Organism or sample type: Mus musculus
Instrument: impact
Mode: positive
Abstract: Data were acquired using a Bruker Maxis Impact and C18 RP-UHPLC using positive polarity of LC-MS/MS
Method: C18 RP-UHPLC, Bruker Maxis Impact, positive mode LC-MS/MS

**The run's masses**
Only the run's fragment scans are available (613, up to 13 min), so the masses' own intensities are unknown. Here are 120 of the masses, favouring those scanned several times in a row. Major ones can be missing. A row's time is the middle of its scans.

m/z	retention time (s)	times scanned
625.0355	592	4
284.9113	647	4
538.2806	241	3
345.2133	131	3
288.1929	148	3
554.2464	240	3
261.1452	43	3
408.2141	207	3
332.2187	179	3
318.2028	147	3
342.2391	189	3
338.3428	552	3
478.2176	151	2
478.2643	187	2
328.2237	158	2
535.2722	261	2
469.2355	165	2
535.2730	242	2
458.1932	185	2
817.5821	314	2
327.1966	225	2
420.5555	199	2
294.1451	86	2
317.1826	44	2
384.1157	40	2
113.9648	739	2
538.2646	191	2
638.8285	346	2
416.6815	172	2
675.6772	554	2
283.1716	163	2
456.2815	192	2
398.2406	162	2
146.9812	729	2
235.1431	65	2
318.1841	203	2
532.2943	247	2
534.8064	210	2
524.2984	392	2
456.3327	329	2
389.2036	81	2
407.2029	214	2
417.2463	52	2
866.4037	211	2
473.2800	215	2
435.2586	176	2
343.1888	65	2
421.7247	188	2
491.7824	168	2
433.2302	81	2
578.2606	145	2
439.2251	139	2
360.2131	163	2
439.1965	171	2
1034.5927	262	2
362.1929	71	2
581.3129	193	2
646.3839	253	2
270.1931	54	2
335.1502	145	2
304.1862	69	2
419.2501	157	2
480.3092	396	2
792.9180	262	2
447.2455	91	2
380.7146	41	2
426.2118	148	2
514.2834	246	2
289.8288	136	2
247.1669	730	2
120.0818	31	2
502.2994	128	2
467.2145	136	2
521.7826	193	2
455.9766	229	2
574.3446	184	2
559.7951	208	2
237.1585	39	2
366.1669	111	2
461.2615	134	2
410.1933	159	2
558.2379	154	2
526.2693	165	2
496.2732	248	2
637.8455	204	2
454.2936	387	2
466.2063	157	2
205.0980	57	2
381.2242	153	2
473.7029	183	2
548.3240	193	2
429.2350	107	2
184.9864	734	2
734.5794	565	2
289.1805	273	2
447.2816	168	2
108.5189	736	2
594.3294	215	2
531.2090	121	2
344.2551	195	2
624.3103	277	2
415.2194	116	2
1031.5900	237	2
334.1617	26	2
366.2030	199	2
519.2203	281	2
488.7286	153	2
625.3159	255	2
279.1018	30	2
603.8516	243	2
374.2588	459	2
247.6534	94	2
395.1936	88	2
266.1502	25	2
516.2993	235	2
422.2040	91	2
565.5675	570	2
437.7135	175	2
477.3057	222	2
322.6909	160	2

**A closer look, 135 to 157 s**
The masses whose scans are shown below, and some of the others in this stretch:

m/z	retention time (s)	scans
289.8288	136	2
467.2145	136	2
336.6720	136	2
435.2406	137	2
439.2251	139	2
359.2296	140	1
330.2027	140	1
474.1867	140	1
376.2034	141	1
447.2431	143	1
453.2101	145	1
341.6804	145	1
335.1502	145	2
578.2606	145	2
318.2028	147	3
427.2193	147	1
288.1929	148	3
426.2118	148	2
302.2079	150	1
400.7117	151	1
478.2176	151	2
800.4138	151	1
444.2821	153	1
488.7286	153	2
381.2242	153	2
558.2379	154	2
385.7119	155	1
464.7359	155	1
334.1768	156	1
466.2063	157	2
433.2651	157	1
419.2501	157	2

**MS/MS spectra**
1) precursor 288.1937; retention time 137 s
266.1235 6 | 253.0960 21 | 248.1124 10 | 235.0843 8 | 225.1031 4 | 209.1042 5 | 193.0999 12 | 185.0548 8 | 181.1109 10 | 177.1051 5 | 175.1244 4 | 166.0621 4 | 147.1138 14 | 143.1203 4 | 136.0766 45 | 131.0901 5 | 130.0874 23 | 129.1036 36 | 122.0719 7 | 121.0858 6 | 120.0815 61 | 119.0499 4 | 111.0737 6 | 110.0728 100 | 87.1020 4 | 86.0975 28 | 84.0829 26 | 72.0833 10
Best ion formula, uncertain: C13H26N3O4+. This scan alone may not settle the call. Confidence 0.75.
Peak assignments: m/z 86.0975 C5H12N+ | m/z 122.0719 C6H8N3+ | m/z 130.0874 C6H12NO2+ | m/z 147.1138 C6H15N2O2+ | m/z 175.1244 C11H15N2+ | m/z 181.1109 C10H15NO2+•
Possible structures for C13H25N3O4 [M+H]+ (probability): Gly-Val-Ile, CCC(C)C(NC(=O)C(NC(=O)CN)C(C)C)C(=O)O: 0.07 | Gly-Val-Leu, CC(C)CC(NC(=O)C(NC(=O)CN)C(C)C)C(=O)O: 0.05 | none of these: 0.88

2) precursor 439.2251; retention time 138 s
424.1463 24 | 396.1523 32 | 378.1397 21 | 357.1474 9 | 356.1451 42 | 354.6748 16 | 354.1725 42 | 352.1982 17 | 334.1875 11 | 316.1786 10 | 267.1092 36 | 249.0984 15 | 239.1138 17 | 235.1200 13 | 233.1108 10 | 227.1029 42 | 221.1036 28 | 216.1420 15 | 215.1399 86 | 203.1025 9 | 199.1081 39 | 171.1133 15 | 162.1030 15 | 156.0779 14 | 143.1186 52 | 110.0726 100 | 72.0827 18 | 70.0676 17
Low-mass fragments fit 162.1030 C9H12N3+, 143.1186 C7H15N2O+.

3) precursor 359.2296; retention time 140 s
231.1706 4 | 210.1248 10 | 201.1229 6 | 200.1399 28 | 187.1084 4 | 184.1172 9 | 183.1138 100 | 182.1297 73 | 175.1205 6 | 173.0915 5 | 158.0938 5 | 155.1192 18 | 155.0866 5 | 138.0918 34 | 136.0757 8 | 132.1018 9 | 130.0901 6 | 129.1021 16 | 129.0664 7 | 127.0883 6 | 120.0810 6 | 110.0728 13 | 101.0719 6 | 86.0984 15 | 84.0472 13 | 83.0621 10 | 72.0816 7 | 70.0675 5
Tentatively Gln-Val-Leu, CC(C)CC(NC(=O)C(NC(=O)C(N)CCC(N)=O)C(C)C)C(=O)O or a related isomer (C16H30N4O5, [M+H]+). Confidence 0.52.
Peak assignments: m/z 72.0816 C4H10N+ | m/z 101.0719 C4H9N2O+ | m/z 129.0664 C5H9N2O2+ | m/z 132.1018 C6H14NO2+ | m/z 138.0918 C8H12NO+ | m/z 155.0866 C12H11+ | m/z 155.1192 C8H15N2O+ | m/z 158.0938 C6H12N3O2+ | m/z 175.1205 C6H15N4O2+ | m/z 182.1297 C9H16N3O+ | m/z 183.1138 C9H15N2O2+ | m/z 200.1399 C9H18N3O2+ | m/z 210.1248 C10H16N3O2+
Possible structures for C16H30N4O5 [M+H]+ (probability): Gln-Val-Leu, CC(C)CC(NC(=O)C(NC(=O)C(N)CCC(N)=O)C(C)C)C(=O)O: 0.37 | Gln-Val-Ile, CCC(C)C(NC(=O)C(NC(=O)C(N)CCC(N)=O)C(C)C)C(=O)O: 0.11 | none of these: 0.52

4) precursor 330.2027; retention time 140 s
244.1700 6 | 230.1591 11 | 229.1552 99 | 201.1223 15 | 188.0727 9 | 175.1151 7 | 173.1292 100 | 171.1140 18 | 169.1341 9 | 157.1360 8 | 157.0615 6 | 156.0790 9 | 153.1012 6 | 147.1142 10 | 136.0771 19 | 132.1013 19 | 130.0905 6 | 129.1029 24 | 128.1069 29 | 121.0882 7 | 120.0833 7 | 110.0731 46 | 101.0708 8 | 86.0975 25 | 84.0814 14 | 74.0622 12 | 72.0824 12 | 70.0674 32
Best ion formula, uncertain: C15H28N3O5+. Confidence 0.69.
Peak assignments: m/z 84.0814 C5H10N+ | m/z 86.0975 C5H12N+ | m/z 101.0708 C4H9N2O+ | m/z 128.1069 C7H14NO+ | m/z 147.1142 C6H15N2O2+ | m/z 157.0615 C6H9N2O3+ | m/z 169.1341 C9H17N2O+ | m/z 171.1140 C8H15N2O2+ | m/z 173.1292 C8H17N2O2+ | m/z 229.1552 C11H21N2O3+

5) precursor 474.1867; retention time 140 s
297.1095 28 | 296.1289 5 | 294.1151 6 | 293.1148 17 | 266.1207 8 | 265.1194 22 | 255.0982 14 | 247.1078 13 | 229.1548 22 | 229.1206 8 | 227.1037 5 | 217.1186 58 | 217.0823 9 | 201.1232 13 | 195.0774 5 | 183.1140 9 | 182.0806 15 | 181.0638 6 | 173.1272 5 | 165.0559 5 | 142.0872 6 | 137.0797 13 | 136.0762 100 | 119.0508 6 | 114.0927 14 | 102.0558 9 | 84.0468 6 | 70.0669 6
Tentatively Tyr-Glu-Tyr, NC(Cc1ccc(O)cc1)C(=O)NC(CCC(=O)O)C(=O)NC(Cc1ccc(O)cc1)C(=O)O or a related isomer (C23H27N3O8, [M+H]+). Confidence 0.67.
Peak assignments: m/z 102.0558 C4H8NO2+ | m/z 114.0927 C6H12NO+ | m/z 142.0872 C7H12NO2+ | m/z 165.0559 C9H9O3+ | m/z 183.1140 C9H15N2O2+ | m/z 195.0774 C9H11N2O3+ | m/z 201.1232 C9H17N2O3+ | m/z 217.0823 C8H13N2O5+ | m/z 217.1186 C9H17N2O4+ | m/z 227.1037 C10H15N2O4+ | m/z 229.1548 C11H21N2O3+ | m/z 247.1078 C13H15N2O3+ | m/z 255.0982 C11H15N2O5+ | m/z 265.1194 C13H17N2O4+ | m/z 293.1148 C14H17N2O5+ | m/z 294.1151 C18H16NO3+ | m/z 296.1289 C18H18NO3+ | m/z 297.1095 C13H17N2O6+

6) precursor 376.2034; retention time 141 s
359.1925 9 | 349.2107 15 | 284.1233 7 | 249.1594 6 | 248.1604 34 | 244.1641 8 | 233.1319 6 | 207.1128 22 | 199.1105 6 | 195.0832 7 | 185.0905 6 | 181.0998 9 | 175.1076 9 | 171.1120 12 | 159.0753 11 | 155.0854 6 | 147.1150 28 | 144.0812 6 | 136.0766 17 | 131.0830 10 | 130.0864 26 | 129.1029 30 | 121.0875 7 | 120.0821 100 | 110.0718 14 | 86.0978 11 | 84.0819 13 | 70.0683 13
Low-mass fragments fit 155.0854 C12H11+, 144.0812 C10H10N+, 84.0819 C5H10N+.

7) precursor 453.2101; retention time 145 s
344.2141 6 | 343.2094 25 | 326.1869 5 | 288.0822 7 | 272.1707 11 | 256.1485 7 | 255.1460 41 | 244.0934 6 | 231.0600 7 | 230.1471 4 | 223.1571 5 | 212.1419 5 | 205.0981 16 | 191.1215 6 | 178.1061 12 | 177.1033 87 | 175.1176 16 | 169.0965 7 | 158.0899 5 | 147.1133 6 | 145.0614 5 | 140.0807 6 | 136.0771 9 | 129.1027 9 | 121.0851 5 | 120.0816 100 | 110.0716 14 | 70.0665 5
Low-mass fragments fit 147.1133 C6H15N2O2+, 145.0614 C5H9N2O3+, 110.0716 C5H8N3+.

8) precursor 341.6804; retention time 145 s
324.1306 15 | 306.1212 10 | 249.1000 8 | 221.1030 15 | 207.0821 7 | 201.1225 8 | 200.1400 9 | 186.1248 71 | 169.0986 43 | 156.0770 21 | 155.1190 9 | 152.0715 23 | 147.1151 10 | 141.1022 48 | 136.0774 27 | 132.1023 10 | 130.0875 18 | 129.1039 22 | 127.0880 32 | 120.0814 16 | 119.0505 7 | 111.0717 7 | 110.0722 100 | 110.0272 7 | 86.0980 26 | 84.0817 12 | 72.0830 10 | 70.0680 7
Low-mass fragments fit 130.0875 C6H12NO2+, 84.0817 C5H10N+.

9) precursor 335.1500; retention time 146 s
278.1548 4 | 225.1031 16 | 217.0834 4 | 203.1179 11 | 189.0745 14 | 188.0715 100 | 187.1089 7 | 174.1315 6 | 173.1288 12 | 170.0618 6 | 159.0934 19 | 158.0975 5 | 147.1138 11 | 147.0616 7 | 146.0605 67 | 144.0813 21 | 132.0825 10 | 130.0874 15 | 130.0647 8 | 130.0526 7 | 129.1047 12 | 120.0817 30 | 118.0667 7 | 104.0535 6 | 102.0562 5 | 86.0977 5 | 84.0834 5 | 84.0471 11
Low-mass fragments fit 158.0975 C11H12N+, 144.0813 C10H10N+, 130.0874 C6H12NO2+.

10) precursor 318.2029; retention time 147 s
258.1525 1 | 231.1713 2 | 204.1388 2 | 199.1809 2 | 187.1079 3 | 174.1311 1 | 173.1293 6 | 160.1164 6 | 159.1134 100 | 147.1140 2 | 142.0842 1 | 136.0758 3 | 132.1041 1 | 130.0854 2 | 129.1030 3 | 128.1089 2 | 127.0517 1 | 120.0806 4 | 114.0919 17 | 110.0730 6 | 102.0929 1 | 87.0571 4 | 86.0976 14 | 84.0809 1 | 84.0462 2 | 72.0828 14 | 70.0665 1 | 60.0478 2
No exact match. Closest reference: ValylIsoleucine, CCC(C)C(NC(=O)C(N)C(C)C)C(=O)O ([M+H]+ 231.1703), shifted by +87.0320 (+C3H5NO2). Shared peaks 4, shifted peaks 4. Likely C14H27N3O5, observed as [M+H]+. The scaffold is a hypothesis.
Peak assignments: m/z 84.0809 C5H10N+ | m/z 86.0976 C5H12N+ | m/z 159.1134 C7H15N2O2+ | m/z 173.1293 C8H17N2O2+ | m/z 231.1713 C11H23N2O3+

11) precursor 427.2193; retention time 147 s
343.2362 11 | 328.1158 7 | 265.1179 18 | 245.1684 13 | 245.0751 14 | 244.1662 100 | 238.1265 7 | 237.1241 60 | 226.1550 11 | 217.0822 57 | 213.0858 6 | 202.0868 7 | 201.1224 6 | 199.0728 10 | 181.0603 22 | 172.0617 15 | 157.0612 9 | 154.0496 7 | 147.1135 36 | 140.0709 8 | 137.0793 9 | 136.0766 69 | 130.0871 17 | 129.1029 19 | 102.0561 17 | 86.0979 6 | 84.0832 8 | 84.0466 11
Low-mass fragments fit 157.0612 C6H9N2O3+, 147.1135 C6H15N2O2+, 130.0871 C6H12NO2+, 102.0561 C4H8NO2+. Candidate ion formulas, none certain: C19H31N4O7+, score 0.15.

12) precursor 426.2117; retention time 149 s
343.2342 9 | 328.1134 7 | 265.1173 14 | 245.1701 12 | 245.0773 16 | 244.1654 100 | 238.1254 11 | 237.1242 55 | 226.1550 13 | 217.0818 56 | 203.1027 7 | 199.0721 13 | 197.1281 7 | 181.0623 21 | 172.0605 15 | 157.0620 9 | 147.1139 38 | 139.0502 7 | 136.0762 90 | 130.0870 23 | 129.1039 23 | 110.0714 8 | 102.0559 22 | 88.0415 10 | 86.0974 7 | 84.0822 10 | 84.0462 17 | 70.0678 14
Low-mass fragments fit 139.0502 C6H7N2O2+, 130.0870 C6H12NO2+, 110.0714 C5H8N3+, 102.0559 C4H8NO2+, 86.0974 C5H12N+.

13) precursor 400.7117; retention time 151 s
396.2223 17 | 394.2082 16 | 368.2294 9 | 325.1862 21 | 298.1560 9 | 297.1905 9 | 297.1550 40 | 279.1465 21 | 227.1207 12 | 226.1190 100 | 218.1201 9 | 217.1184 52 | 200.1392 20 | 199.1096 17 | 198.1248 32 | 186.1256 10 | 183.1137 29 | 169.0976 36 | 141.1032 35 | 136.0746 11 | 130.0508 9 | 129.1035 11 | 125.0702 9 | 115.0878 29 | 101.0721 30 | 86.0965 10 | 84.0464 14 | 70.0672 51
Low-mass fragments fit 141.1032 C7H13N2O+, 130.0508 C5H8NO3+, 115.0878 C5H11N2O+, 101.0721 C4H9N2O+, 86.0965 C5H12N+.

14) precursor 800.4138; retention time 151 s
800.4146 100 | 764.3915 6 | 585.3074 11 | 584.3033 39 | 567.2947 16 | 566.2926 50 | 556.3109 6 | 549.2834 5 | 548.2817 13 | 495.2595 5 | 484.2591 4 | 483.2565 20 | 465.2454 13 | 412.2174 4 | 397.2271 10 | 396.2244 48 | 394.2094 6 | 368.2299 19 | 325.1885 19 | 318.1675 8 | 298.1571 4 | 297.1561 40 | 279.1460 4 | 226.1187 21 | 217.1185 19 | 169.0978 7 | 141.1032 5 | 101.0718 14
Best ion formula, uncertain: C34H58N9O13+. Confidence 0.69.
Peak assignments: m/z 101.0718 C4H9N2O+ | m/z 141.1032 C7H13N2O+ | m/z 169.0978 C8H13N2O2+ | m/z 217.1185 C9H17N2O4+ | m/z 226.1187 C10H16N3O3+ | m/z 800.4146 precursor

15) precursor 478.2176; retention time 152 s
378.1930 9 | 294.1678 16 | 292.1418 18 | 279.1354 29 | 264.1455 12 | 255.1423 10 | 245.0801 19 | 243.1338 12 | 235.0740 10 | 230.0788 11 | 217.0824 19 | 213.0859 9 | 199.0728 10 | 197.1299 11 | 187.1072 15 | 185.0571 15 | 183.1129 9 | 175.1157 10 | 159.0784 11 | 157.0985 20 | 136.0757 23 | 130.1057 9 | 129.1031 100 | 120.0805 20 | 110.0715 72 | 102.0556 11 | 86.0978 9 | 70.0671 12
Low-mass fragments fit 110.0715 C5H8N3+, 102.0556 C4H8NO2+. Commonly read as 110.0715 (histidine immonium), though other structures fit.

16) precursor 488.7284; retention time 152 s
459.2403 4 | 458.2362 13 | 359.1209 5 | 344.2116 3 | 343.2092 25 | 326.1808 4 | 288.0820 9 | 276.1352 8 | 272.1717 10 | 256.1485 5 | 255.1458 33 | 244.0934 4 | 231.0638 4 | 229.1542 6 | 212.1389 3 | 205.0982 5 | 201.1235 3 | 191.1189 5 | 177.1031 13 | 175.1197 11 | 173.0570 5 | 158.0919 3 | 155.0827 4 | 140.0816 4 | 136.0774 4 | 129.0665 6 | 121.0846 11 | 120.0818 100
Low-mass fragments fit 129.0665 C5H9N2O2+.

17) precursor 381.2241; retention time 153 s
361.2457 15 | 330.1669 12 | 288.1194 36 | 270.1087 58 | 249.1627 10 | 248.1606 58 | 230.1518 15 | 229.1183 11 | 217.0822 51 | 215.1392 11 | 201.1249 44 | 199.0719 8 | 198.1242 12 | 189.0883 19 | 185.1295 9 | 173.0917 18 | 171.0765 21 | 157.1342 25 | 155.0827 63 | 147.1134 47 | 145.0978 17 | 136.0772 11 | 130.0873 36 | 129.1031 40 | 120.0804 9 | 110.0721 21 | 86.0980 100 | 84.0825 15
Low-mass fragments fit 171.0765 C7H11N2O3+, 157.1342 C8H17N2O+, 147.1134 C6H15N2O2+, 145.0978 C6H13N2O2+, 130.0873 C6H12NO2+.

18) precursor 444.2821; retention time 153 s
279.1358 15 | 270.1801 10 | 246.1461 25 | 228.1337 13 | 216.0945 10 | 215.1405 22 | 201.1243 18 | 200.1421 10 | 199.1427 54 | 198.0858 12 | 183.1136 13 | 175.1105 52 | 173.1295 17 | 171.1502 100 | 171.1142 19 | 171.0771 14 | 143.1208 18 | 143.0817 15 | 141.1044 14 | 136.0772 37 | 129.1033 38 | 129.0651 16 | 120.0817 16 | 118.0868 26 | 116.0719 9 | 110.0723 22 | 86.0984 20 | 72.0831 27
C20H38N5O6+; most likely C20H37N5O6 as [M+H]+. No structure assigned. Confidence 0.89.
Peak assignments: m/z 110.0723 C5H8N3+ | m/z 116.0719 C5H10NO2+ | m/z 118.0868 C5H12NO2+ | m/z 143.0817 C6H11N2O2+ | m/z 171.0771 C7H11N2O3+ | m/z 171.1142 C8H15N2O2+ | m/z 171.1502 C9H19N2O+ | m/z 173.1295 C8H17N2O2+ | m/z 175.1105 C10H13N3+• | m/z 183.1136 C9H15N2O2+ | m/z 201.1243 C9H17N2O3+ | m/z 215.1405 C10H19N2O3+ | m/z 246.1461 C10H20N3O4+
Possible structures for C20H37N5O6 [M+H]+ (probability): CC(NC(=O)C(NC(=O)C(N)C(C)C)C(C)C)C(=O)NCC(=O)NC(C(=O)O)C(C)C (in silico): 0.19 | none of these: 0.81

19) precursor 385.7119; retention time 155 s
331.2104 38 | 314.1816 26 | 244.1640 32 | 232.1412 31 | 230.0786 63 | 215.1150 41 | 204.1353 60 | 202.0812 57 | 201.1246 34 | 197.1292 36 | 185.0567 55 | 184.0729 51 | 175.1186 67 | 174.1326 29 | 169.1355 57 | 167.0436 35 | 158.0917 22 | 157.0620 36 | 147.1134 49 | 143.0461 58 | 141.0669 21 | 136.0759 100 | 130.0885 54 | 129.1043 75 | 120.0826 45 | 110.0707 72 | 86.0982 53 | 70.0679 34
Low-mass fragments fit 147.1134 C6H15N2O2+.

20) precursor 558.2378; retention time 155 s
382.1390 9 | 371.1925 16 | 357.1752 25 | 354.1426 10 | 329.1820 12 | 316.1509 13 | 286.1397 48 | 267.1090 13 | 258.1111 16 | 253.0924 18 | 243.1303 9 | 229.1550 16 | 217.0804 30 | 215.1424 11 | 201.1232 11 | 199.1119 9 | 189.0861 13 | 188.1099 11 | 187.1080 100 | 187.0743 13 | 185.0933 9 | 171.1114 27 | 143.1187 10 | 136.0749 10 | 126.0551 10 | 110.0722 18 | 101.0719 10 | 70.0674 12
Low-mass fragments fit 143.1187 C7H15N2O+, 101.0719 C4H9N2O+.

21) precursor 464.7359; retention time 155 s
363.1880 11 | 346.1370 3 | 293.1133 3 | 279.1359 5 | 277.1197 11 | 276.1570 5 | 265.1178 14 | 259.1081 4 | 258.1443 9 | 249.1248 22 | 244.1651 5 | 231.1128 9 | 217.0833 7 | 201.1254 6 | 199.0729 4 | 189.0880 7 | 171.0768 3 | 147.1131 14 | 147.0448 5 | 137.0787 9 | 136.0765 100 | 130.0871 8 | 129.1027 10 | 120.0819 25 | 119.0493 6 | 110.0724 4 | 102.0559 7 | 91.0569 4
Low-mass fragments fit 147.1131 C6H15N2O2+, 130.0871 C6H12NO2+, 102.0559 C4H8NO2+.

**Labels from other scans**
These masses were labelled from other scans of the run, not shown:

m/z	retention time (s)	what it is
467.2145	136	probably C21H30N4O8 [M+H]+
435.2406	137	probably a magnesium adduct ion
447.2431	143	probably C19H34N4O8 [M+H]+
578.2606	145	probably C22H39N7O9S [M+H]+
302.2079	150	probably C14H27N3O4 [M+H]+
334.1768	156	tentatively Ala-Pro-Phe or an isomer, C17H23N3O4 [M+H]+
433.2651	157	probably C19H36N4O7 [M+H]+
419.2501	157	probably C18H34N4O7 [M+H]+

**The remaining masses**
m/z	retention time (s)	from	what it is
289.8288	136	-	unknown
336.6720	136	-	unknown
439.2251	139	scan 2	unknown
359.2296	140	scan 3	tentatively Gln-Val-Leu or an isomer, C16H30N4O5 [M+H]+
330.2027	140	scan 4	tentatively C15H28N3O5+
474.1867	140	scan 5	tentatively Tyr-Glu-Tyr or an isomer, C23H27N3O8 [M+H]+
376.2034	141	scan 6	unknown
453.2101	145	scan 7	unknown
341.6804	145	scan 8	unknown
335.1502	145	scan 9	unknown
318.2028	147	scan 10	probably C14H27N3O5 [M+H]+
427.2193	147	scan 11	unknown
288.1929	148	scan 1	tentatively C13H26N3O4+
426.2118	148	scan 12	unknown
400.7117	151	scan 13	unknown
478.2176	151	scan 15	unknown
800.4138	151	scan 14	tentatively C34H58N9O13+
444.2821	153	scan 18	probably C20H37N5O6 [M+H]+
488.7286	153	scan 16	unknown
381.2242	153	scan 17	unknown
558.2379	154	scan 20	unknown
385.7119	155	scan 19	unknown
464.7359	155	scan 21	unknown
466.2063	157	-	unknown